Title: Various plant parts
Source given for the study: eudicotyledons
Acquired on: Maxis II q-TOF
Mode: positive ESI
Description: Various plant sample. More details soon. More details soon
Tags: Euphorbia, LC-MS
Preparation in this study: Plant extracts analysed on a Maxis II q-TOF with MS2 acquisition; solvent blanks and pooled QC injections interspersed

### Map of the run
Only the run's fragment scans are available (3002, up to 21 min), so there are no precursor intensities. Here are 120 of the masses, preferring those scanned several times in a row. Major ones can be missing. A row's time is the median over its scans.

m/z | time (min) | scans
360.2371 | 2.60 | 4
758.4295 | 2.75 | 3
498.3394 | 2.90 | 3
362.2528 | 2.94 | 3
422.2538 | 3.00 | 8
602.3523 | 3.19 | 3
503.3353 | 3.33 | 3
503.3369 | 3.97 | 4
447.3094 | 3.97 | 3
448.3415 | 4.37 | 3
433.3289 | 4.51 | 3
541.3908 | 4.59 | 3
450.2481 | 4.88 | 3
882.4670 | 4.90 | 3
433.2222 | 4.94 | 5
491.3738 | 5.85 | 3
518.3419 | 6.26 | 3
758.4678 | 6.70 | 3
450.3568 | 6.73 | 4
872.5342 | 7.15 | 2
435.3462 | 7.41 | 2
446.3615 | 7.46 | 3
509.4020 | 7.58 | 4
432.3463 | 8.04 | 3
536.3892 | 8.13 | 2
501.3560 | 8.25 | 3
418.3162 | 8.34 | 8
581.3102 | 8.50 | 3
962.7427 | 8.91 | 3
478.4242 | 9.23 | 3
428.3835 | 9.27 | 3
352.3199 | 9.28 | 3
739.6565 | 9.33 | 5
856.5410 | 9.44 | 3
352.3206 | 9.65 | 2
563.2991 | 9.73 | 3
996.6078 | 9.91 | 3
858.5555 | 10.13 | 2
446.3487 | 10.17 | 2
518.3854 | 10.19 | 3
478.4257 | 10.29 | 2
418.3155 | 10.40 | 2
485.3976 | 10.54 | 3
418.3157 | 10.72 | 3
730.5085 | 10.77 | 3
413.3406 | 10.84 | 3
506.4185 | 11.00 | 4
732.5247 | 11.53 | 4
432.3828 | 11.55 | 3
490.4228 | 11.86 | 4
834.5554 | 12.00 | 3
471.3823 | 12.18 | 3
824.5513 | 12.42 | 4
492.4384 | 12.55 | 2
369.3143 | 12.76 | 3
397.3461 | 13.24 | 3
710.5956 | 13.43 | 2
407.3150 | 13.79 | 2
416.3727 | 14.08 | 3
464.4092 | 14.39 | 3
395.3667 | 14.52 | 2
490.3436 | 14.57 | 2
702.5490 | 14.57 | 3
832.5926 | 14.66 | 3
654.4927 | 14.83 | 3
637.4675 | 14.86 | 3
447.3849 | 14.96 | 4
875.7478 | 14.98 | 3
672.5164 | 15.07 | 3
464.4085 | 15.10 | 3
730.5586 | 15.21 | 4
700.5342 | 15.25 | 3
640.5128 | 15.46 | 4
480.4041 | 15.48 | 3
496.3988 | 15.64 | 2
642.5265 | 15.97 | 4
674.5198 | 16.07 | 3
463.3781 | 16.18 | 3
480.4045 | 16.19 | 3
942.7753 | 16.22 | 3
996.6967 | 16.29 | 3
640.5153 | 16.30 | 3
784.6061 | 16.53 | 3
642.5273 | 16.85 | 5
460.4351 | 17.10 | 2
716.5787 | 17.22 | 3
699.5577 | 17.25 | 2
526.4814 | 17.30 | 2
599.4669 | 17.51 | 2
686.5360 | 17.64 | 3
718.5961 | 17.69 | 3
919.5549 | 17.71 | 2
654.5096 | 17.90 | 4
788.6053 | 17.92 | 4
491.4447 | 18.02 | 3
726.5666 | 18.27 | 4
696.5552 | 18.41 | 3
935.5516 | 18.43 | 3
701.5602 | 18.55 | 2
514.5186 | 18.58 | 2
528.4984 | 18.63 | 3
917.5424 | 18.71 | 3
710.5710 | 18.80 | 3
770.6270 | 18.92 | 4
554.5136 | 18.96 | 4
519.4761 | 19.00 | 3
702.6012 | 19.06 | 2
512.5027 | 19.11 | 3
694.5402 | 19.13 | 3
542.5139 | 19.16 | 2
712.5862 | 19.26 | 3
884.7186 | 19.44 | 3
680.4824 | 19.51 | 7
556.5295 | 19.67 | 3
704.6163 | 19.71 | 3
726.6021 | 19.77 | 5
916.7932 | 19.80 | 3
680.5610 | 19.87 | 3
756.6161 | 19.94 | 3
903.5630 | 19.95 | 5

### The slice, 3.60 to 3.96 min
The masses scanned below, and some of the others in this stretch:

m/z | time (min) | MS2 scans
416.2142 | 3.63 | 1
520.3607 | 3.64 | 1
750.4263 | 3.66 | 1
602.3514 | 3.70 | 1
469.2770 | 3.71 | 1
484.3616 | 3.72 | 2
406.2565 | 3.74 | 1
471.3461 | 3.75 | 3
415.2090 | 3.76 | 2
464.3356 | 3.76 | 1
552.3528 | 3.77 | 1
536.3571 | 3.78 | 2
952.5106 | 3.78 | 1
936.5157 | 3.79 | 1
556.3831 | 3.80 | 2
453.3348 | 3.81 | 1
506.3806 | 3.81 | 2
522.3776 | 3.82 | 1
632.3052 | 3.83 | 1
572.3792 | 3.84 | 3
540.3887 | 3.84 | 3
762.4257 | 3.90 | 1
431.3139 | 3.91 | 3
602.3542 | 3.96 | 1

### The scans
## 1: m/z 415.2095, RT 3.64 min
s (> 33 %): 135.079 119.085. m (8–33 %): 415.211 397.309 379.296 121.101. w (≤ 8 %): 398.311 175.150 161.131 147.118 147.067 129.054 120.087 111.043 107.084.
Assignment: Tentative composition C24H31O6+. Estimated probability 0.54.
Candidates for C24H30O6 [M+H]+, with the chance of each: Dimethyldibenzylidene sorbitol, Cc1ccc(C2OC3COC(c4ccc(C)c(C)c4)OC3C(C(O)CO)O2)cc1C 13% | other 87%
Assigned peaks: 107.084 = C8H11+ | 111.043 = C6H7O2+ | 119.085 = C9H11+ | 129.054 = C6H9O3+ | 135.079 = C9H11O+ | 147.067 = C6H11O4+ | 415.211 = precursor

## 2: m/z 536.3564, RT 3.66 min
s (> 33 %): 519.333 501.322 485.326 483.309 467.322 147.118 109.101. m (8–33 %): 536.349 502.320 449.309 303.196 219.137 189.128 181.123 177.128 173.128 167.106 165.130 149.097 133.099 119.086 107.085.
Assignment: The ion is C30H50NO7+. Estimated probability 0.99.
Assigned peaks: 107.085 = C8H11+ | 109.101 = C8H13+ | 119.086 = C9H11+ | 149.097 = C10H13O+ | 167.106 = C10H15O2+ | 177.128 = C12H17O+ | 181.123 = C11H17O2+ | 189.128 = C13H17O+ | 219.137 = C14H19O2+ | 303.196 = C19H27O3+ | 483.309 = C30H43O5+ | 501.322 = C30H45O6+ | 502.320 = C29H44NO6+ | 519.333 = C30H47O7+

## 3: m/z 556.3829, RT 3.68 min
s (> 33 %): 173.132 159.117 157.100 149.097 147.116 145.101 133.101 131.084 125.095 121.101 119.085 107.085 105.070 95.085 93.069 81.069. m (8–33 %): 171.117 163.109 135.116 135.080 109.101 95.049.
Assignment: Ion C30H54NO8+, likely [M+NH4]+ of C30H50O8; structure open. Estimated probability 0.96. Likely class: Prenol lipids.
Assigned peaks: 81.069 = C6H9+ | 93.069 = C7H9+ | 95.049 = C6H7O+ | 95.085 = C7H11+ | 105.070 = C8H9+ | 107.085 = C8H11+ | 109.101 = C8H13+ | 119.085 = C9H11+ | 125.095 = C8H13O+ | 131.084 = C10H11+ | 135.080 = C9H11O+ | 145.101 = C11H13+ | 149.097 = C10H13O+ | 157.100 = C12H13+ | 163.109 = C11H15O+ | 171.117 = C13H15+ | 173.132 = C13H17+

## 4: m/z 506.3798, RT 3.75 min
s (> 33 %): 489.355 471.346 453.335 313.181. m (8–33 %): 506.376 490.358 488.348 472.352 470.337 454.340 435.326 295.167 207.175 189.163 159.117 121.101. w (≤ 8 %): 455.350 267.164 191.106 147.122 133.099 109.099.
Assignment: Tentative composition C30H52NO5+. A better scan would help confirm this. Estimated probability 0.72.
Assigned peaks: 189.163 = C14H21+ | 191.106 = C12H15O2+ | 207.175 = C14H23O+ | 435.326 = C30H43O2+ | 453.335 = C30H45O3+ | 471.346 = C30H47O4+ | 489.355 = C30H49O5+

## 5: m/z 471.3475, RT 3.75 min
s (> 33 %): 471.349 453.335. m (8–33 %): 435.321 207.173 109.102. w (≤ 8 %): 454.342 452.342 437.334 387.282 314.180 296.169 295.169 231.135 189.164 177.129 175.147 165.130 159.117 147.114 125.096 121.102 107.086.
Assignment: The ion is C30H47O4+. Estimated probability 0.99.
Candidates for C30H46O4 [M+H]+, with the chance of each: CC(=CCCC(CO)C1CCC2(C)C3=C(CCC12C)C1(C)CCC(=O)C(C)(C)C1CC3)C(=O)O 13% | 23-Hydroxymangiferonic acid, CC(=CC(O)CC(C)C1CCC2(C)C3CCC4C(C)(C)C(=O)CCC45CC35CCC12C)C(=O)O 7% | other 80%
Assigned peaks: 107.086 = C8H11+ | 109.102 = C8H13+ | 125.096 = C8H13O+ | 189.164 = C14H21+ | 207.173 = C14H23O+ | 231.135 = C15H19O2+ | 435.321 = C30H43O2+ | 453.335 = C30H45O3+ | 471.349 = precursor

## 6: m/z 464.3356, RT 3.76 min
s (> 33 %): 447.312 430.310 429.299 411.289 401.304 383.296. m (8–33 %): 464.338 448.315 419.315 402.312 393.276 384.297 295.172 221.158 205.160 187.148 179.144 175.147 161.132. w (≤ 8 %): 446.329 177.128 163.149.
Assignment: Ion C27H46NO5+, likely [M+NH4]+ of C27H42O5; structure open. Estimated probability 0.91.
Assigned peaks: 177.128 = C12H17O+ | 179.144 = C12H19O+ | 187.148 = C14H19+ | 205.160 = C14H21O+ | 383.296 = C26H39O2+ | 393.276 = C27H37O2+ | 401.304 = C26H41O3+ | 411.289 = C27H39O3+ | 419.315 = C26H43O4+ | 429.299 = C27H41O4+ | 446.329 = C27H44NO4+ | 447.312 = C27H43O5+ | 464.338 = precursor

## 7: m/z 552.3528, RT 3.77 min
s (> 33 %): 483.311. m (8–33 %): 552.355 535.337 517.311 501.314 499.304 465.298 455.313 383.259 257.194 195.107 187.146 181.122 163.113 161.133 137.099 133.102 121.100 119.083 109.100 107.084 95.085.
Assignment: Mass differences fit H2O + NH3 to 517.311.

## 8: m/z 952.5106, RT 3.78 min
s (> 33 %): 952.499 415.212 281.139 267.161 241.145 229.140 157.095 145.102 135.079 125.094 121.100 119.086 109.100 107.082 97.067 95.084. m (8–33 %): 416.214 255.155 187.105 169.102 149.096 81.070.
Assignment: Tentative composition C45H78NO20+. A better scan would help confirm this. Estimated probability 0.82.
Assigned peaks: 81.070 = C6H9+ | 95.084 = C7H11+ | 109.100 = C8H13+ | 119.086 = C9H11+ | 125.094 = C8H13O+ | 135.079 = C9H11O+ | 145.102 = C11H13+ | 149.096 = C10H13O+ | 169.102 = C13H13+ | 241.145 = C13H21O4+ | 281.139 = C15H21O5+ | 952.499 = precursor

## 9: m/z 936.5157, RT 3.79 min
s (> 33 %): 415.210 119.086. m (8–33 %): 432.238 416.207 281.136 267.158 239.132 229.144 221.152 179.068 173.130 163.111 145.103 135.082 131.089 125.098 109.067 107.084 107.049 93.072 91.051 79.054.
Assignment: Fragments with one fitting formula: 125.098 C8H13O+.

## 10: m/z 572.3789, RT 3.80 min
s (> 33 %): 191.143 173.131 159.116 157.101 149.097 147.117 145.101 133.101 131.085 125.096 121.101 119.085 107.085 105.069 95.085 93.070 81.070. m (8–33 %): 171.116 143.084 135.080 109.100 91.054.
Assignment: Level 3: related to the [M+NH4]+ ion of a known compound, C=C1C(OC2OC(CO)C(O)C(O)C2O)CC2C(C)(C)C(O)CCC2(C)C1CCC(C)=CCO, with +C4H6O (+70.0419 Da). That gives C30H50O9 ([M+NH4]+). The scaffold is a hypothesis.
Assigned peaks: 81.070 = C6H9+ | 91.054 = C7H7+ | 93.070 = C7H9+ | 95.085 = C7H11+ | 105.069 = C8H9+ | 107.085 = C8H11+ | 109.100 = C8H13+ | 119.085 = C9H11+ | 125.096 = C8H13O+ | 131.085 = C10H11+ | 143.084 = C11H11+ | 145.101 = C11H13+ | 149.097 = C10H13O+ | 157.101 = C12H13+ | 171.116 = C13H15+ | 173.131 = C13H17+ | 191.143 = C13H19O+

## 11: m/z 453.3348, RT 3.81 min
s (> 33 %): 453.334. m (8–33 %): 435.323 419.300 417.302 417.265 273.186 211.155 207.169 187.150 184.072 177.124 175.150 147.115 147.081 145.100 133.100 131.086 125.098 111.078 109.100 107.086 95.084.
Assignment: Mass differences fit H2O to 435.323. Fragments with one fitting formula: 125.098 C8H13O+, 107.086 C8H11+.

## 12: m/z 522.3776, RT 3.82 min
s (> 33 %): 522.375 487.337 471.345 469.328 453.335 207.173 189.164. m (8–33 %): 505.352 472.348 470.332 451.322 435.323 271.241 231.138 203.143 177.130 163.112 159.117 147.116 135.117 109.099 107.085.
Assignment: Ion C30H52NO6+, likely [M+NH4]+ of C30H48O6; structure open. Estimated probability 0.96.
Assigned peaks: 107.085 = C8H11+ | 163.112 = C11H15O+ | 189.164 = C14H21+ | 203.143 = C14H19O+ | 207.173 = C14H23O+ | 231.138 = C15H19O2+ | 271.241 = C20H31+ | 451.322 = C30H43O3+ | 469.328 = C30H45O4+ | 487.337 = C30H47O5+ | 505.352 = C30H49O6+ | 522.375 = precursor

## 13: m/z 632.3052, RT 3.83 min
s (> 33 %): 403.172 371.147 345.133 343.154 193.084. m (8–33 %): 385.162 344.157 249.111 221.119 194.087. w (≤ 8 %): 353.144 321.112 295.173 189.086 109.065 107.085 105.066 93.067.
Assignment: Ion C33H46NO11+, likely [M+NH4]+ of C33H42O11; structure open. A better scan would help confirm this. Estimated probability 0.88.
Assigned peaks: 107.085 = C8H11+ | 109.065 = C7H9O+ | 193.084 = C11H13O3+ | 249.111 = C14H17O4+ | 295.173 = C13H27O7+ | 321.112 = C20H17O4+ | 343.154 = C20H23O5+ | 345.133 = C19H21O6+ | 353.144 = C14H25O10+ | 371.147 = C21H23O6+ | 385.162 = C22H25O6+ | 403.172 = C22H27O7+

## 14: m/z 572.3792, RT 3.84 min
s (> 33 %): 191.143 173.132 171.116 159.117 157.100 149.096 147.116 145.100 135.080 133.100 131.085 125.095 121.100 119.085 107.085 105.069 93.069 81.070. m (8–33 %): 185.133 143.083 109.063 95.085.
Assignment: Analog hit: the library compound | C=C1C(OC2OC(CO)C(O)C(O)C2O)CC2C(C)(C)C(O)CCC2(C)C1CCC(C)=CCO | [M+NH4]+ | delta +70.0419 | +C4H6O. Ion C30H54NO9+, neutral C30H50O9. The formula is firmer than the structure.
Assigned peaks: 81.070 = C6H9+ | 93.069 = C7H9+ | 95.085 = C7H11+ | 105.069 = C8H9+ | 107.085 = C8H11+ | 109.063 = C7H9O+ | 119.085 = C9H11+ | 125.095 = C8H13O+ | 131.085 = C10H11+ | 145.100 = C11H13+ | 149.096 = C10H13O+ | 157.100 = C12H13+ | 171.116 = C13H15+ | 173.132 = C13H17+ | 185.133 = C14H17+ | 191.143 = C13H19O+

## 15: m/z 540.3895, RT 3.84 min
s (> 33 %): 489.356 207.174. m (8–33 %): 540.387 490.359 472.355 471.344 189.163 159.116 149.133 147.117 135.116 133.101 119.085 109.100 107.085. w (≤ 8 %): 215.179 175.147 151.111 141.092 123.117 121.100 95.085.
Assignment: Ion C30H54NO7+, likely [M+NH4]+ of C30H50O7; structure open.

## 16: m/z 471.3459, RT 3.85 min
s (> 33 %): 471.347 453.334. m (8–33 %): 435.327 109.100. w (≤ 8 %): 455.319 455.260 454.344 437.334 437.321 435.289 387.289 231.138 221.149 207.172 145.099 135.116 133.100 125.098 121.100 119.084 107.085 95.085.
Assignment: The ion is C30H47O4+. Estimated probability 0.97.
Assigned peaks: 95.085 = C7H11+ | 107.085 = C8H11+ | 109.100 = C8H13+ | 119.084 = C9H11+ | 207.172 = C14H23O+ | 231.138 = C15H19O2+ | 387.289 = C25H39O3+ | 435.327 = C30H43O2+ | 453.334 = C30H45O3+ | 455.319 = C29H43O4+ | 471.347 = precursor

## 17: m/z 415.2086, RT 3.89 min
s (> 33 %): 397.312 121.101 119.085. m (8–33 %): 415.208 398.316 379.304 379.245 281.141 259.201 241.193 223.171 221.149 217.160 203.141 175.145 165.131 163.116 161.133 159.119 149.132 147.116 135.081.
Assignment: Tentative composition C24H31O6+. A better scan would help confirm this. Estimated probability 0.83.
Assigned peaks: 119.085 = C9H11+ | 135.081 = C9H11O+ | 203.141 = C14H19O+ | 217.160 = C15H21O+ | 223.171 = C14H23O2+ | 241.193 = C18H25+ | 281.141 = C15H21O5+ | 415.208 = precursor

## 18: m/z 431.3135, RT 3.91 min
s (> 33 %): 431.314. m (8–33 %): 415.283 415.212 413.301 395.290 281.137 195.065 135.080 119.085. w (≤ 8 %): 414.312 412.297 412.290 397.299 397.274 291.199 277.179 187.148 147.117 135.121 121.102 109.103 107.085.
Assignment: Tentative composition C27H43O4+. A better scan would help confirm this. Estimated probability 0.86.
Assigned peaks: 107.085 = C8H11+ | 109.103 = C8H13+ | 119.085 = C9H11+ | 135.080 = C9H11O+ | 187.148 = C14H19+ | 195.065 = C10H11O4+ | 277.179 = C17H25O3+ | 395.290 = C27H39O2+ | 397.274 = C26H37O3+ | 413.301 = C27H41O3+ | 415.283 = C26H39O4+ | 431.314 = precursor

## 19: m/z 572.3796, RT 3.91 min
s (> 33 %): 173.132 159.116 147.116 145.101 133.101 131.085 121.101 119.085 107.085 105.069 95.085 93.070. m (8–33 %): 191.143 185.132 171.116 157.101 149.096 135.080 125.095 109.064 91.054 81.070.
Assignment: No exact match. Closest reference: a known compound, C=C1C(OC2OC(CO)C(O)C(O)C2O)CC2C(C)(C)C(O)CCC2(C)C1CCC(C)=CCO ([M+NH4]+ 502.3374), shifted by +70.0419 (+C4H6O). Ion C30H54NO9+, neutral C30H50O9. The link is tentative.
Assigned peaks: 81.070 = C6H9+ | 91.054 = C7H7+ | 93.070 = C7H9+ | 95.085 = C7H11+ | 105.069 = C8H9+ | 107.085 = C8H11+ | 109.064 = C7H9O+ | 119.085 = C9H11+ | 125.095 = C8H13O+ | 131.085 = C10H11+ | 145.101 = C11H13+ | 149.096 = C10H13O+ | 157.101 = C12H13+ | 171.116 = C13H15+ | 173.132 = C13H17+ | 185.132 = C14H17+ | 191.143 = C13H19O+

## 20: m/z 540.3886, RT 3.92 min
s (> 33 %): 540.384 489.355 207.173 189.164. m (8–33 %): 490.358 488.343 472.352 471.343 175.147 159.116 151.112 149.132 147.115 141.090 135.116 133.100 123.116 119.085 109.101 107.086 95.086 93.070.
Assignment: Ion C30H54NO7+, likely [M+NH4]+ of C30H50O7; structure open. Estimated probability 0.97.
Assigned peaks: 93.070 = C7H9+ | 95.086 = C7H11+ | 107.086 = C8H11+ | 109.101 = C8H13+ | 119.085 = C9H11+ | 141.090 = C8H13O2+ | 151.112 = C10H15O+ | 189.164 = C14H21+ | 207.173 = C14H23O+ | 540.384 = precursor

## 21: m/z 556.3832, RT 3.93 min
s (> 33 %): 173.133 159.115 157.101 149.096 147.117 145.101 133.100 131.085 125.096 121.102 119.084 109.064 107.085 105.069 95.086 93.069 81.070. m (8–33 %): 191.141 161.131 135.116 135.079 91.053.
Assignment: Ion C30H54NO8+, likely [M+NH4]+ of C30H50O8; structure open. Estimated probability 0.95. Likely class: Prenol lipids.
Assigned peaks: 81.070 = C6H9+ | 91.053 = C7H7+ | 93.069 = C7H9+ | 95.086 = C7H11+ | 105.069 = C8H9+ | 107.085 = C8H11+ | 109.064 = C7H9O+ | 119.084 = C9H11+ | 125.096 = C8H13O+ | 131.085 = C10H11+ | 135.079 = C9H11O+ | 145.101 = C11H13+ | 149.096 = C10H13O+ | 157.101 = C12H13+ | 173.133 = C13H17+ | 191.141 = C13H19O+

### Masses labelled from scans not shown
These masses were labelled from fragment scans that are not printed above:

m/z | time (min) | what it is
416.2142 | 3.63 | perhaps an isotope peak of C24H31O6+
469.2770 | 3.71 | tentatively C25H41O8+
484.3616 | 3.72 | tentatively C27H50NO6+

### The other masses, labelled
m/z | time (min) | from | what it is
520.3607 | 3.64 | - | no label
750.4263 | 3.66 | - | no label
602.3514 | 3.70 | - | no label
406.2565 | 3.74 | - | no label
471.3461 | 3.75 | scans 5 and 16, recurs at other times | C30H47O4+ (perhaps background, or a peak's tail)
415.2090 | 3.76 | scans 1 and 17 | tentatively C24H31O6+
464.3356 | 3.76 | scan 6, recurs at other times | probably C27H42O5 [M+NH4]+ (perhaps background, or a peak's tail)
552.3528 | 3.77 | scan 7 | no label
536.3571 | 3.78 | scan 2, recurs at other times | C30H50NO7+ (perhaps background, or a peak's tail)
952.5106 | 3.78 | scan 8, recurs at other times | tentatively C45H78NO20+ (perhaps background, or a peak's tail)
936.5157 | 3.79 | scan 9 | no label
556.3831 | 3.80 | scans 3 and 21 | probably C30H50O8 [M+NH4]+
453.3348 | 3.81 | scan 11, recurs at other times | no label (perhaps background, or a peak's tail)
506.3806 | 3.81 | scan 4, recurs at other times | tentatively C30H52NO5+ (perhaps background, or a peak's tail)
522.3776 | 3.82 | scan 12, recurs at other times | probably C30H48O6 [M+NH4]+ (perhaps background, or a peak's tail)
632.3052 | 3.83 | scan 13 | probably C33H42O11 [M+NH4]+
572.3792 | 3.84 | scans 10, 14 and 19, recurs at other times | probably C30H50O9 [M+NH4]+ (perhaps background, or a peak's tail)
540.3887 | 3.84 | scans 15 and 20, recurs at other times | probably C30H50O7 [M+NH4]+ (perhaps background, or a peak's tail)
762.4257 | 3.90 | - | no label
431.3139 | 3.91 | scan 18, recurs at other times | tentatively C27H43O4+ (perhaps background, or a peak's tail)
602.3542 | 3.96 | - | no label